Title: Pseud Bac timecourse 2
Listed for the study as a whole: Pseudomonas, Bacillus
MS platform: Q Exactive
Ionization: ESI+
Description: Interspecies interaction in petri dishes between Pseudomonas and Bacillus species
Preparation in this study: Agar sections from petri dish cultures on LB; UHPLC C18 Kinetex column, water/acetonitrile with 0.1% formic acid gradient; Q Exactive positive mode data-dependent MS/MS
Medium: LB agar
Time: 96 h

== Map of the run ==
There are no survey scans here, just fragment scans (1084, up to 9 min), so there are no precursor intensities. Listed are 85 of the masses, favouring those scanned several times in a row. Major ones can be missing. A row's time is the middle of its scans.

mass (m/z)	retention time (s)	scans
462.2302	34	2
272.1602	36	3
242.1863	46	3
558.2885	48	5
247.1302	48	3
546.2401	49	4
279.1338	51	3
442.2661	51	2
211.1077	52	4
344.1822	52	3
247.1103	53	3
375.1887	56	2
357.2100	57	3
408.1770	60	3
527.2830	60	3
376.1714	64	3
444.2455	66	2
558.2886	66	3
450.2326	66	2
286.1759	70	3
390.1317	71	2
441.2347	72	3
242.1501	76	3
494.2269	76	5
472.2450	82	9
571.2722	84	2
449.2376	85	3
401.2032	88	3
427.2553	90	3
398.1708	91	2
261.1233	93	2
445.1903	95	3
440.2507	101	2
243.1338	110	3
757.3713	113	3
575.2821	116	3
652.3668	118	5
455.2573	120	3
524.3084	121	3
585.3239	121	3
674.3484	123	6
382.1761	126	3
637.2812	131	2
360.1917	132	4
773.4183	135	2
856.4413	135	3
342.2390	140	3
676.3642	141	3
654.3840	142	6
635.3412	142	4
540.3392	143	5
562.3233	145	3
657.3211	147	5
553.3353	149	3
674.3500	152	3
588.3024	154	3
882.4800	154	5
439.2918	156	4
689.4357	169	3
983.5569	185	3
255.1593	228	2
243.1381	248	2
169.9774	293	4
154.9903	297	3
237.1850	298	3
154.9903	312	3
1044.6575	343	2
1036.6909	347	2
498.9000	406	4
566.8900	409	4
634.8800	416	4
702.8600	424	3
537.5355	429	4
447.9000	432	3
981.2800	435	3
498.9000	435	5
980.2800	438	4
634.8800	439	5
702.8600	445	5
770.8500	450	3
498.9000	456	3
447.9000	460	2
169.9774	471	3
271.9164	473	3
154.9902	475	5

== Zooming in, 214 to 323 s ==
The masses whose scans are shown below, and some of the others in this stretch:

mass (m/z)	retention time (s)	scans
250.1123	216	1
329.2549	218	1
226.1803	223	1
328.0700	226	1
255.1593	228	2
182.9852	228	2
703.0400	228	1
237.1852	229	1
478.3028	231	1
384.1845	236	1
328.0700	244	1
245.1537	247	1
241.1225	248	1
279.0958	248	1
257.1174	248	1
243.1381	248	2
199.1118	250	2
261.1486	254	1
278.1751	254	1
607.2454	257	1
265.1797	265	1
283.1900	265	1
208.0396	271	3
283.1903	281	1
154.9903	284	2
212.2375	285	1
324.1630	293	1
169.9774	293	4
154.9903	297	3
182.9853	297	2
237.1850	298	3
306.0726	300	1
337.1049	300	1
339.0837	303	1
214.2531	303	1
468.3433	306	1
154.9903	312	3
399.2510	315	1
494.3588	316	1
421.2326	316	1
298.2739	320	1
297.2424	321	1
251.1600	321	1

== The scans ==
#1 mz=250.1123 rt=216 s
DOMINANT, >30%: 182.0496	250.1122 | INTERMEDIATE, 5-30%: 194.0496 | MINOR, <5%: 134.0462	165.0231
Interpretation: [M+H]+ of C11H15N5S; best candidate, uncertain: N-(3-methylbut-2-enyl)-2-methylsulfanyl-7H-purin-6-amine, CSc1nc(NCC=C(C)C)c2[nH]cnc2n1.
Fragment ions: 250.1122: C11H16N5S+ (precursor) | 194.0496: C7H8N5S+ loss of C4H8 | 182.0496: C6H8N5S+ loss of C5H8 | 134.0462: C5H4N5+
Chance of each structure for C11H15N5S [M+H]+: N-(3-methylbut-2-enyl)-2-methylsulfanyl-7H-purin-6-amine, CSc1nc(NCC=C(C)C)c2[nH]cnc2n1 0.61 | something else 0.39

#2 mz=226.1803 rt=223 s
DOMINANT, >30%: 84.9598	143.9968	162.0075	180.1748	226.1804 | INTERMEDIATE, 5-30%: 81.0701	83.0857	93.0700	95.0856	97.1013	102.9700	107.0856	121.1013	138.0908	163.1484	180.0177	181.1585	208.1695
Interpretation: Tentative composition C13H24NO2+.

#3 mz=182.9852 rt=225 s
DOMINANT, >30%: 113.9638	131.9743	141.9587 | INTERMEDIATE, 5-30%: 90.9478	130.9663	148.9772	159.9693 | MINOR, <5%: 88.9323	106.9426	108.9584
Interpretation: Likely inorganic or metal-containing ion.

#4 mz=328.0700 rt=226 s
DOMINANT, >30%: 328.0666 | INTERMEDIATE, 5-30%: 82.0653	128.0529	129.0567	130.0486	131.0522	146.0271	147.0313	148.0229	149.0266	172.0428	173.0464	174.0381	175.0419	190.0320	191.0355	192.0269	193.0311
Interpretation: Fragments with one fitting formula: 82.0653 C5H8N+.

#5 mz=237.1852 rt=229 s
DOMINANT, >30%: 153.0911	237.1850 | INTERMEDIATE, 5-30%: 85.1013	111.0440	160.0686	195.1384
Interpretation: [M+H]+ of C15H24O2; probably CCCCCCc1c(O)cc(CCC)cc1O or a near isomer. Class: Benzene and substituted derivatives.
Fragment ions: 237.1850: C15H25O2+ (precursor) | 195.1384: C12H19O2+ loss of C3H6 | 153.0911: C9H13O2+ loss of C6H12 | 111.0440: C6H7O2+ | 85.1013: C6H13+
Chance of each structure for C15H24O2 [M+H]+: CCCCCCc1c(O)cc(CCC)cc1O 0.46 | something else 0.54

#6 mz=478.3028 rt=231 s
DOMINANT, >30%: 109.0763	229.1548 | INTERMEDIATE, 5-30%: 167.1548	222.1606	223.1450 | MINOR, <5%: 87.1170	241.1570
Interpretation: Fragments with one fitting formula: 167.1548 C10H19N2+, 109.0763 C6H9N2+. Formula candidates: C24H40N5O5+, score 0.08.

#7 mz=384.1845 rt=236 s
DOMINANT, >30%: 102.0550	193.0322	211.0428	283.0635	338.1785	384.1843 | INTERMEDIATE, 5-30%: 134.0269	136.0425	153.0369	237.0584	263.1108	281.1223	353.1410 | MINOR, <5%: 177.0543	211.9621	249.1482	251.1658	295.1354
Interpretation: Tentative composition C19H30NO5S+.
Fragment ions: 384.1843: C19H30NO5S+ (precursor) | 353.1410: C18H25O5S+ loss of CH5N | 338.1785: C18H28NO3S+ loss of CH2O2 | 295.1354: C16H23O3S+ loss of C3H7NO2 | 283.0635: C13H15O5S+ | 263.1108: C15H19O2S+ | 249.1482: C15H21O3+ | 237.0584: C12H13O3S+ | 211.0428: C10H11O3S+ | 193.0322: C10H9O2S+ | 177.0543: C10H9O3+ | 153.0369: C8H9OS+ | 136.0425: C4H10NO2S+ | 134.0269: C4H8NO2S+ | 102.0550: C4H8NO2+

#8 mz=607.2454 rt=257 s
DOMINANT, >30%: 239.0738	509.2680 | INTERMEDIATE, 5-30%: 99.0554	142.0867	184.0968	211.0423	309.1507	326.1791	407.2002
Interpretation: Precursor loses H3PO4 to 509.2680. Fragments with one fitting formula: 142.0867 C7H12NO2+, 99.0554 C4H7N2O+.

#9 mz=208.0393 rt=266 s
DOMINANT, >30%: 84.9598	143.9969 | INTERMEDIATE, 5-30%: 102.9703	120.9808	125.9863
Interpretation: Likely calcium adduct ion: CaC7H10N3O2+.

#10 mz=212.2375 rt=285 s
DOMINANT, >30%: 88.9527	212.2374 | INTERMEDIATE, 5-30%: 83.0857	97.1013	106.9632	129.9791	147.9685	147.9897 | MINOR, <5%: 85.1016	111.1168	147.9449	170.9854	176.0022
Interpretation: The ion is C14H30N+.

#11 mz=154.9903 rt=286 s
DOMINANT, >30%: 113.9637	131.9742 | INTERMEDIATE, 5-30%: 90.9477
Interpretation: Likely inorganic or metal-containing ion.

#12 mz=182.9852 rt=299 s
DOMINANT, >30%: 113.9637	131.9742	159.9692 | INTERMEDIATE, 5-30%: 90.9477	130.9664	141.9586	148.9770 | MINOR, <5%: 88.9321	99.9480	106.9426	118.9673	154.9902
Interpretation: Likely inorganic or metal-containing ion.

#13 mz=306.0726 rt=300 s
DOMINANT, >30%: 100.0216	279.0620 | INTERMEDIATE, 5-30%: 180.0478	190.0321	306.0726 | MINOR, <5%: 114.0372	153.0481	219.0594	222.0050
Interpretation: C14H16N3OS2+; most likely C14H15N3OS2 as [M+H]+. No structure assigned.
Fragment ions: 306.0726: C14H16N3OS2+ (precursor) | 279.0620: C13H15N2OS2+ loss of HCN | 222.0050: C10H8NOS2+ loss of C4H8N2 | 190.0321: C10H8NOS+ | 180.0478: C9H10NOS+ | 153.0481: C7H9N2S+ | 100.0216: C4H6NS+
Chance of each structure for C14H15N3OS2 [M+H]+: CN1C(C#N)CSC1C1CSC(c2ccccc2O)=N1 (in silico) 0.16 | something else 0.84

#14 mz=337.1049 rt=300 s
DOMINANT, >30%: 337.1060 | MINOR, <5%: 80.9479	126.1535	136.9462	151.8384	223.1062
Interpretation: The ion is C18H18NaO5+. This ion alone may not settle the call.

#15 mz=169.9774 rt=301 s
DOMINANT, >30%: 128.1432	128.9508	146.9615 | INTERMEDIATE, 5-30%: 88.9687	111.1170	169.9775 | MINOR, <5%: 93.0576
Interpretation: Likely inorganic or metal-containing ion.

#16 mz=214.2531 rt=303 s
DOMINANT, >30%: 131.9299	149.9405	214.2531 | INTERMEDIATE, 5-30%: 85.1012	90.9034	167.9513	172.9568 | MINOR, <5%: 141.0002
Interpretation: Tentative composition C14H32N+. Some main peaks are unassigned, so the spectrum may be mixed.

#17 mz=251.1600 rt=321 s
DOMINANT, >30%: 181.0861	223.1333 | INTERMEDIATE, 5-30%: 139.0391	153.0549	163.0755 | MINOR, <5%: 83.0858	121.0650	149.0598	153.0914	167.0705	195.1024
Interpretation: No confident match or formula.

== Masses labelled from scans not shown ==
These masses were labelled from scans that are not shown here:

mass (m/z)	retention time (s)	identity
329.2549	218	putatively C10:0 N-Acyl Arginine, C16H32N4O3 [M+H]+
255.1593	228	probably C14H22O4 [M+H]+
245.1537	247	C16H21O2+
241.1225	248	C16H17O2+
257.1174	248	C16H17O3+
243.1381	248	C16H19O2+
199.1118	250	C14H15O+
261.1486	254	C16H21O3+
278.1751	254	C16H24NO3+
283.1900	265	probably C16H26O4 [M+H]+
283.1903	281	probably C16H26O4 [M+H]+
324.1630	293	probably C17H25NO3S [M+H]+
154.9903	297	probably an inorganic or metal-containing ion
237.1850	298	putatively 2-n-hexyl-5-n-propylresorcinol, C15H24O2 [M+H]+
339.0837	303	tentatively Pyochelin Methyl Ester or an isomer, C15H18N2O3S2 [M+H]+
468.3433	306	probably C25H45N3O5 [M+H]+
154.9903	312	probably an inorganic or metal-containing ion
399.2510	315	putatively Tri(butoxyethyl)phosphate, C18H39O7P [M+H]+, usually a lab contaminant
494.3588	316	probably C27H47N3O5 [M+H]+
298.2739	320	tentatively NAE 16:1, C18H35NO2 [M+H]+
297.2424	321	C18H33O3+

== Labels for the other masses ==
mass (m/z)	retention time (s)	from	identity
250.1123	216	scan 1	tentatively N-(3-methylbut-2-enyl)-2-methylsulfanyl-7H-purin-6-amine, C11H15N5S [M+H]+
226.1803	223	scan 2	tentatively C13H24NO2+
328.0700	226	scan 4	unlabelled
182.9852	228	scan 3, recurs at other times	probably an inorganic or metal-containing ion (perhaps background, or a peak's tail)
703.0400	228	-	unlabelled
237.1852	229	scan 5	likely CCCCCCc1c(O)cc(CCC)cc1O or an isomer, C15H24O2 [M+H]+
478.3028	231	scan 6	unlabelled
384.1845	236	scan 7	tentatively C19H30NO5S+
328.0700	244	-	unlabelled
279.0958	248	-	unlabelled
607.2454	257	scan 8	unlabelled
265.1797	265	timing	probably [M+H-H2O]+ of the molecule that gives 283.1900 (C16H26O4)
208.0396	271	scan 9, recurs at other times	probably a calcium adduct ion (perhaps background, or a peak's tail)
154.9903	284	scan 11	probably an inorganic or metal-containing ion
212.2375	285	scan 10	probably C14H30N+
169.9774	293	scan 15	probably an inorganic or metal-containing ion
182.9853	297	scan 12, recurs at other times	probably an inorganic or metal-containing ion (perhaps background, or a peak's tail)
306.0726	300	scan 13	probably C14H15N3OS2 [M+H]+
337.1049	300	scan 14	probably C18H18NaO5+
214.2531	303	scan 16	tentatively C14H32N+ (the spectrum may be mixed)
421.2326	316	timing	probably [M+Na]+ of the molecule that gives 399.2510 (putatively Tri(butoxyethyl)phosphate), usually a lab contaminant
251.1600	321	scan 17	unlabelled

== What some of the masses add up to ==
- At 265 s, 2 masses probably come from one molecule, C16H26O4: 283.1900 [M+H]+ and 265.1797 [M+H-H2O]+.
- At 315 s, 2 masses probably come from one molecule, putatively Tri(butoxyethyl)phosphate (C18H39O7P), usually a lab contaminant: 399.2510 [M+H]+ and 421.2326 [M+Na]+.